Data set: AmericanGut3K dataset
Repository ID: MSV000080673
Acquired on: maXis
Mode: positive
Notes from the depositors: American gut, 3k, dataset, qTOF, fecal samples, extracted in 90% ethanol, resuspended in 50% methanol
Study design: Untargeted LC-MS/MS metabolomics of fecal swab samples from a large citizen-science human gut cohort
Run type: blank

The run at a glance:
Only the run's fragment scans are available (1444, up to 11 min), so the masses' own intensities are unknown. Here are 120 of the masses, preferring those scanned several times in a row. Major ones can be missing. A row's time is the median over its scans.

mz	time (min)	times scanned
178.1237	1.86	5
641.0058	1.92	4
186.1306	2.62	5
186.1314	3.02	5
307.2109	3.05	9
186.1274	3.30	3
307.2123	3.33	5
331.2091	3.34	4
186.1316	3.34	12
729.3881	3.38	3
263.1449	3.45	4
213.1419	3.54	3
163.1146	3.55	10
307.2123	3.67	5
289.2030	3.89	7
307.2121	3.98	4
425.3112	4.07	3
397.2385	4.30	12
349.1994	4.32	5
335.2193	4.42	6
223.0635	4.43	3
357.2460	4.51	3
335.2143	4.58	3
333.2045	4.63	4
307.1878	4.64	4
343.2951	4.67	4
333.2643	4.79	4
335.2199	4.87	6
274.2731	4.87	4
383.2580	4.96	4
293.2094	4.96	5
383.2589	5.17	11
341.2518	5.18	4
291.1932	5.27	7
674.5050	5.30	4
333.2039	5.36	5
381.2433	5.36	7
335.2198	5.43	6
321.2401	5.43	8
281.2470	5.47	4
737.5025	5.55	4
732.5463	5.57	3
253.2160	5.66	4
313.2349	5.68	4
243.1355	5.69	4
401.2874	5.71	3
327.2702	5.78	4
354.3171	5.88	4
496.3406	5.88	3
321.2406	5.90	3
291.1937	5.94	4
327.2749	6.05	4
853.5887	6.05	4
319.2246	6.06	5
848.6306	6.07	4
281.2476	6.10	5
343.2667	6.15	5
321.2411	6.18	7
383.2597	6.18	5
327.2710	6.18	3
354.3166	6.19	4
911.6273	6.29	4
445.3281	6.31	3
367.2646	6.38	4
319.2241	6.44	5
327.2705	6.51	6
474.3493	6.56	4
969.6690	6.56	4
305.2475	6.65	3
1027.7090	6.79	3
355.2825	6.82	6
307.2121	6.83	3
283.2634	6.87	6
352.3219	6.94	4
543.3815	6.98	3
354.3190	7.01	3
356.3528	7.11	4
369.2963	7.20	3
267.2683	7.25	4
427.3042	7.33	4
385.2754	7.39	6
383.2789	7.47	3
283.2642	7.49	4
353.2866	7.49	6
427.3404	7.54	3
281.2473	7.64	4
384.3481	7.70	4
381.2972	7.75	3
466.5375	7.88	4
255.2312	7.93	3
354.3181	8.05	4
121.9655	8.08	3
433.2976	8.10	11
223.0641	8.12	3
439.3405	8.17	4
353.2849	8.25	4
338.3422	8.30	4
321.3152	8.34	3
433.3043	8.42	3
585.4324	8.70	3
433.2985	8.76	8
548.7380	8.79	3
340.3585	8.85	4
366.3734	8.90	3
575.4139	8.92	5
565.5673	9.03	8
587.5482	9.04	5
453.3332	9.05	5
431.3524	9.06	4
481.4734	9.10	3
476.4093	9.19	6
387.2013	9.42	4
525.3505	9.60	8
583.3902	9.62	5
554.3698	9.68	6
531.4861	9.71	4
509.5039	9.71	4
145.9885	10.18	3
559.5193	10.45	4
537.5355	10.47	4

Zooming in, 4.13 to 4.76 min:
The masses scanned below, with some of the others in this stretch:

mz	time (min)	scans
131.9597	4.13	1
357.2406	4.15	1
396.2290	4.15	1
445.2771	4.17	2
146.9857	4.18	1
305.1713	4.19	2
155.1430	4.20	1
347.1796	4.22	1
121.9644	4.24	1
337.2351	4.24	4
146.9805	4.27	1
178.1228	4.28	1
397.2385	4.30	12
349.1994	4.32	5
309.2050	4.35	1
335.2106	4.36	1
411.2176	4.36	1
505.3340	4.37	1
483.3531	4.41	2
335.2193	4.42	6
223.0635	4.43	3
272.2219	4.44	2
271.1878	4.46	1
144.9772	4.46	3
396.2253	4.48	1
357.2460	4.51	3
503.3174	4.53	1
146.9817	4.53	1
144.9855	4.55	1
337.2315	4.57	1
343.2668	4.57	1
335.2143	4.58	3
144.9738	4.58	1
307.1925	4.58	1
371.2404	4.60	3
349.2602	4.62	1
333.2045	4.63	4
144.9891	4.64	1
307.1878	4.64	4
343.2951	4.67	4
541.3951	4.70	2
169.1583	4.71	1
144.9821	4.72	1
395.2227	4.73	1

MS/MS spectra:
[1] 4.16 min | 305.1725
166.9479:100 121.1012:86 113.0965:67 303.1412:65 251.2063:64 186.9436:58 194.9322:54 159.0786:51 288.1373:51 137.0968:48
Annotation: By mass alone: 137.0968 C9H13O+, 121.1012 C9H13+, 113.0965 C7H13O+. No confident formula. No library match.

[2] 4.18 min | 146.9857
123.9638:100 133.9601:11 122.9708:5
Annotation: Reads as inorganic or metal-containing ion.

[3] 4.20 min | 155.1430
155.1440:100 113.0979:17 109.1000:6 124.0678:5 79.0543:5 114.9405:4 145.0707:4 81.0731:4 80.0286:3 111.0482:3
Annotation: Ion C10H19O+, likely [M+H]+ of C10H18O; structure open.

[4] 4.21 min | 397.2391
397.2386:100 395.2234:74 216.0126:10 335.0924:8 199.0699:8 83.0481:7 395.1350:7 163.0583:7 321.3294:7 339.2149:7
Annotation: No confident formula. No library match.

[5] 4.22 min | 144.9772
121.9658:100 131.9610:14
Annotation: Reads as inorganic or metal-containing ion.

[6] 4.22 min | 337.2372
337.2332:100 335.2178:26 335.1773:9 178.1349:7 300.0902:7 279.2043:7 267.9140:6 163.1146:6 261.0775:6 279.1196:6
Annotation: No confident formula. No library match.

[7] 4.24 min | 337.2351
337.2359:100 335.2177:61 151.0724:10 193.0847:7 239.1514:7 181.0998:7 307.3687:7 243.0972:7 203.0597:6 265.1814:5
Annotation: Best ion formula, uncertain: C20H33O4+. This scan alone may not settle the call.

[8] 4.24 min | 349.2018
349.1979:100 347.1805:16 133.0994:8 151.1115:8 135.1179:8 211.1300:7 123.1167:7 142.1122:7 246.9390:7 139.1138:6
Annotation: Best ion formula, uncertain: C20H29O5+.

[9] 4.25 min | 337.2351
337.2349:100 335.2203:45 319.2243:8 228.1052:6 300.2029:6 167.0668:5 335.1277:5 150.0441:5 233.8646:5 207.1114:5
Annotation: Best ion formula, uncertain: C20H33O4+. This scan alone may not settle the call.

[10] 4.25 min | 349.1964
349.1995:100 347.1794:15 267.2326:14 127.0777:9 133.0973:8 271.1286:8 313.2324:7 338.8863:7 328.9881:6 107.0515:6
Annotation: No confident formula. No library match.

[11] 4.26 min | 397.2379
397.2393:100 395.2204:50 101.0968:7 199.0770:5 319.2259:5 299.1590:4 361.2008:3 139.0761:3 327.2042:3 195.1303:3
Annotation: By mass alone: 139.0761 C8H11O2+, 101.0968 C6H13O+. No confident formula. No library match.

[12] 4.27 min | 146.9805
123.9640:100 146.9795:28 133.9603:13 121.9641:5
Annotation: Reads as inorganic or metal-containing ion.

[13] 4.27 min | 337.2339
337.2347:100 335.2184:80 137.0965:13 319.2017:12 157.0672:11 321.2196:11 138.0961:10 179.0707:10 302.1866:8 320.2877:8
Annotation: By mass alone: 137.0965 C9H13O+. No confident formula. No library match.

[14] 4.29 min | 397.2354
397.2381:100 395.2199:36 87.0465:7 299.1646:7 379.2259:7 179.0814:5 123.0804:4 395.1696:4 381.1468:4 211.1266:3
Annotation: Mass differences fit H2O to 379.2259. By mass alone: 123.0804 C8H11O+. No confident formula. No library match.

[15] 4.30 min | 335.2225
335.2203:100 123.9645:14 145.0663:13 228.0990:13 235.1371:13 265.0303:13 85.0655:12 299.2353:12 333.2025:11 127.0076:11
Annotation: Best ion formula, uncertain: C20H31O4+.

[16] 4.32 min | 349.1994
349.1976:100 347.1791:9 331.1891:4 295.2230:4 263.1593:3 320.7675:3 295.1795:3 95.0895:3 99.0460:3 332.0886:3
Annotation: Best ion formula, uncertain: C20H29O5+. This scan alone may not settle the call.

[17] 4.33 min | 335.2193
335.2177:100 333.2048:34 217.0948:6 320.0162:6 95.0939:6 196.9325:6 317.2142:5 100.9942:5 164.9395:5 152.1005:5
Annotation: Best ion formula, uncertain: C18H32NaO4+.

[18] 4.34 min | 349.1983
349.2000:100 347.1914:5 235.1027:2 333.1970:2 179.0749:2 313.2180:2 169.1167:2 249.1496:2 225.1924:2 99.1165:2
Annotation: Best ion formula, uncertain: C20H29O5+. This scan alone may not settle the call.

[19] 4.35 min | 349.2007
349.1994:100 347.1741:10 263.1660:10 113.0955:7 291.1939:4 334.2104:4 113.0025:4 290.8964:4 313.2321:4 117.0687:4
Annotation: Best ion formula, uncertain: C20H29O5+.

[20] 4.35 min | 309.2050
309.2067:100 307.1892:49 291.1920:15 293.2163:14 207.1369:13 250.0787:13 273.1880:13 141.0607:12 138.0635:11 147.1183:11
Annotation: Best ion formula, uncertain: C18H29O4+. This scan alone may not settle the call.

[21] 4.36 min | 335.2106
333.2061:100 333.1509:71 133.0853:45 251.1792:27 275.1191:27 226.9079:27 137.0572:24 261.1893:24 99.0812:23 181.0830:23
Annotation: By mass alone: 99.0812 C6H11O+. No confident formula. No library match.

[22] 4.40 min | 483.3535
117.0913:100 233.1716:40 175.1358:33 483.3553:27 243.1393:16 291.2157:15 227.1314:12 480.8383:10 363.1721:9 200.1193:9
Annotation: [M+H]+ of C24H50O9, probably PPG (8), CC(O)COC(C)COC(C)COC(C)COC(C)COC(C)COC(C)COC(C)CO. Likely class: Organooxygen compounds.
Peak assignments:
  117.0913 C6H13O2+
  291.2157 C15H31O5+
  483.3553 C24H51O9+ (precursor)
Candidates for C24H50O9 [M+H]+, with the chance of each:
  0.83 PPG (8), CC(O)COC(C)COC(C)COC(C)COC(C)COC(C)COC(C)COC(C)CO
  0.03 CC(O)COC(C)COC(C)COC(C)COCC(C)OCC(C)OCC(C)OCC(C)O
  0.14 other

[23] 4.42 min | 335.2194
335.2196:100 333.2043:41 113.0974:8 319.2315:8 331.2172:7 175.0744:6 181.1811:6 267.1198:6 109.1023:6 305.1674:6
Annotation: Best ion formula, uncertain: C18H32NaO4+.

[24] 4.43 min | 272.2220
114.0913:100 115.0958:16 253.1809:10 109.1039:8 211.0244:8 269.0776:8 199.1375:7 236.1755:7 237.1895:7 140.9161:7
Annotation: Ion C15H30NO3+, likely [M+H]+ of C15H29NO3; structure open. Likely class: Fatty Acyls.
Peak assignments:
  114.0913 C6H12NO+
Candidates for C15H29NO3 [M+H]+, with the chance of each:
  0.18 6-(7-methyloctanoylamino)hexanoic acid, CC(C)CCCCCC(=O)NCCCCCC(=O)O
  0.06 6-(nonanoylamino)hexanoic acid, CCCCCCCCC(=O)NCCCCCC(=O)O
  0.76 other

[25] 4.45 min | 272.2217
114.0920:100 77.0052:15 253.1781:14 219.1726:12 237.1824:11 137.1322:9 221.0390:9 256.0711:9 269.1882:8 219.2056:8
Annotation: Ion C15H30NO3+, likely [M+H]+ of C15H29NO3; structure open. Likely class: Fatty Acyls.
Peak assignments:
  114.0920 C6H12NO+
  137.1322 C10H17+
  219.1726 C15H23O+ (2 H2O + NH3 lost)
Candidates for C15H29NO3 [M+H]+, with the chance of each:
  0.17 6-(7-methyloctanoylamino)hexanoic acid, CC(C)CCCCCC(=O)NCCCCCC(=O)O
  0.09 6-(nonanoylamino)hexanoic acid, CCCCCCCCC(=O)NCCCCCC(=O)O
  0.74 other

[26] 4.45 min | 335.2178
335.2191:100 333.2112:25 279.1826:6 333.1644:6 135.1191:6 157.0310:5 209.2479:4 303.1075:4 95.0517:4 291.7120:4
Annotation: Best ion formula, uncertain: C18H32NaO4+. This scan alone may not settle the call.

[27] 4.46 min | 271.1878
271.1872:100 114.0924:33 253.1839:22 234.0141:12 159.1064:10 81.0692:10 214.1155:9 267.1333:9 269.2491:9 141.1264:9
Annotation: By mass alone: 81.0692 C6H9+. No confident formula. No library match.

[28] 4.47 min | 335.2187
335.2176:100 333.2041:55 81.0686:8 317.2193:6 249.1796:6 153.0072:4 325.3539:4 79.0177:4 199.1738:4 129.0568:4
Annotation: Best ion formula, uncertain: C18H32NaO4+.

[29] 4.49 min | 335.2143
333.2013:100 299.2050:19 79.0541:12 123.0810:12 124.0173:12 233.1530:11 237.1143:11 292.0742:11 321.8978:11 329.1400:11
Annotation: By mass alone: 123.0810 C8H11O+, 79.0541 C6H7+. No confident formula. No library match.

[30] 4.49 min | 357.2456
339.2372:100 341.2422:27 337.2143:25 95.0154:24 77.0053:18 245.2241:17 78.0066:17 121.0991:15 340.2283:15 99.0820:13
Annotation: No confident formula. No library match.

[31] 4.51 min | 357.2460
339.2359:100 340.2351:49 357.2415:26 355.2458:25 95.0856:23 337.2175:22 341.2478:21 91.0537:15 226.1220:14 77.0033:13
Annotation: Best ion formula, uncertain: C20H37O3S+. This scan alone may not settle the call.

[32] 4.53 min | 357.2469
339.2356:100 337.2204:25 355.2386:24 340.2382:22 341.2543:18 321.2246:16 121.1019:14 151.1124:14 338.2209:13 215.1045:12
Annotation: Best ion formula, uncertain: C20H37O3S+. This scan alone may not settle the call.
Peak assignments:
  121.1019 C9H13+
  151.1124 C10H15O+
  321.2246 C20H33OS+ (2 H2O lost)
  339.2356 C20H35O2S+ (H2O lost)

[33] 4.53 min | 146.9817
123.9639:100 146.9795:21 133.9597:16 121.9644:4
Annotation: Reads as inorganic or metal-containing ion.

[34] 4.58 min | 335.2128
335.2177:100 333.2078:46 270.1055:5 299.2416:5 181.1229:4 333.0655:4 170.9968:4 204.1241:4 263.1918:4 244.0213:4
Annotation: No confident formula. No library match.

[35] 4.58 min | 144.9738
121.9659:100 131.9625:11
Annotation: Reads as inorganic or metal-containing ion.

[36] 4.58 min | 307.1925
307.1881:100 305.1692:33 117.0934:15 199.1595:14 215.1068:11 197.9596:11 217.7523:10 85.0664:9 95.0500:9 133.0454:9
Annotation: By mass alone: 95.0500 C6H7O+. No confident formula. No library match.

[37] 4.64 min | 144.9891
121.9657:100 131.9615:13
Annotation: Reads as inorganic or metal-containing ion.

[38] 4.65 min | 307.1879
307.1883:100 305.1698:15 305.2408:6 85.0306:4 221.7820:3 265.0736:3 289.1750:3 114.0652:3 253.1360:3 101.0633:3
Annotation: Best ion formula, uncertain: C16H28NaO4+.

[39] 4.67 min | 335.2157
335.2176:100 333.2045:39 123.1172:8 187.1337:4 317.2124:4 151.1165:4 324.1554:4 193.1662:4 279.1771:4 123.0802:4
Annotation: By mass alone: 123.1172 C9H15+. No confident formula. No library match.

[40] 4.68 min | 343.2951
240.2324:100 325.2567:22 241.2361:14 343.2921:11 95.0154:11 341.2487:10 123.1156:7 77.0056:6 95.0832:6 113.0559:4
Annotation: Composition C19H39N2O3+; not identified further. Likely class: Carboxylic acids and derivatives. This scan alone may not settle the call.
Peak assignments:
  123.1156 C9H15+
  240.2324 C15H30NO+
  343.2921 C19H39N2O3+ (precursor)

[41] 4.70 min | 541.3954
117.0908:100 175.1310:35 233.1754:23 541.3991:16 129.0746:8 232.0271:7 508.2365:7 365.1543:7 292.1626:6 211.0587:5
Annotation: [M+H]+ of C27H56O10, probably PPG (9), CC(O)COC(C)COC(C)COC(C)COC(C)COC(C)COC(C)COC(C)COC(C)CO. Likely class: Organooxygen compounds.
Peak assignments:
  117.0908 C6H13O2+
  211.0587 C10H11O5+
  233.1754 C12H25O4+
  541.3991 C27H57O10+ (precursor)
Candidates for C27H56O10 [M+H]+, with the chance of each:
  0.85 PPG (9), CC(O)COC(C)COC(C)COC(C)COC(C)COC(C)COC(C)COC(C)COC(C)CO
  0.15 other

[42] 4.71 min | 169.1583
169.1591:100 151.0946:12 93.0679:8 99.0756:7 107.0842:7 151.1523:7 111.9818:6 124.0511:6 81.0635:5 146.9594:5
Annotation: Best ion formula, uncertain: C11H21O+. Possibly formed in the source.

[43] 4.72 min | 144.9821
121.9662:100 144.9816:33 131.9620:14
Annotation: Reads as inorganic or metal-containing ion.

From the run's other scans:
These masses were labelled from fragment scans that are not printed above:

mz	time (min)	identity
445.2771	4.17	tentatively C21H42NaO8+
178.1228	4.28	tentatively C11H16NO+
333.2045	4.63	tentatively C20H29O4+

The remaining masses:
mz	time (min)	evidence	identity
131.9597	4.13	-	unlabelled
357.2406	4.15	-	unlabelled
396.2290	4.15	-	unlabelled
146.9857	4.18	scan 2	probably an inorganic or metal-containing ion
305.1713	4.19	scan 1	unlabelled
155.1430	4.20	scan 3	probably C10H18O [M+H]+
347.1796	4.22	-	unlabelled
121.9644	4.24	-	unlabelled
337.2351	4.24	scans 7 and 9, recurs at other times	tentatively C20H33O4+ (perhaps background, or a peak's tail)
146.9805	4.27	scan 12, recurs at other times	probably an inorganic or metal-containing ion (perhaps background, or a peak's tail)
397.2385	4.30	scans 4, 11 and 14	unlabelled
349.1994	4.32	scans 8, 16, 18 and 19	tentatively C20H29O5+
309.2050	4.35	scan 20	tentatively C18H29O4+
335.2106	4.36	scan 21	unlabelled
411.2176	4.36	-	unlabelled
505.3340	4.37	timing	probably [M+Na]+ of the molecule that gives 483.3531 (likely PPG (8)), usually a lab contaminant
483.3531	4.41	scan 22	likely PPG (8), C24H50O9 [M+H]+, usually a lab contaminant
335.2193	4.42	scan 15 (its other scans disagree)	tentatively C20H31O4+
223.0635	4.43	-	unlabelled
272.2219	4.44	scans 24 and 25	probably C15H29NO3 [M+H]+
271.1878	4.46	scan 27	unlabelled
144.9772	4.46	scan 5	probably an inorganic or metal-containing ion
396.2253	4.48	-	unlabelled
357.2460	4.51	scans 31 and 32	tentatively C20H37O3S+
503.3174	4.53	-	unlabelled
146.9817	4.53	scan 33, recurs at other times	probably an inorganic or metal-containing ion (perhaps background, or a peak's tail)
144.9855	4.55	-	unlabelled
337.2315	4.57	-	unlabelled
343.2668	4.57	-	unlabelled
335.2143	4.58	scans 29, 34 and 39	unlabelled
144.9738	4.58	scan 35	probably an inorganic or metal-containing ion
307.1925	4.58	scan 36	unlabelled
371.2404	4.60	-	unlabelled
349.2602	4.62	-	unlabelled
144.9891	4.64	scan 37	probably an inorganic or metal-containing ion
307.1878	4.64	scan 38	tentatively C16H28NaO4+
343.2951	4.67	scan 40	probably C19H39N2O3+
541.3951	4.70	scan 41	likely PPG (9), C27H56O10 [M+H]+, usually a lab contaminant
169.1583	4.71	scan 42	tentatively C11H21O+
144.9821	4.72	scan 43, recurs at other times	probably an inorganic or metal-containing ion (perhaps background, or a peak's tail)
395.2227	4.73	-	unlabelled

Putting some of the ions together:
- At 4.41 min, 2 masses probably come from one molecule, likely PPG (8) (C24H50O9), usually a lab contaminant: 483.3531 [M+H]+ and 505.3340 [M+Na]+.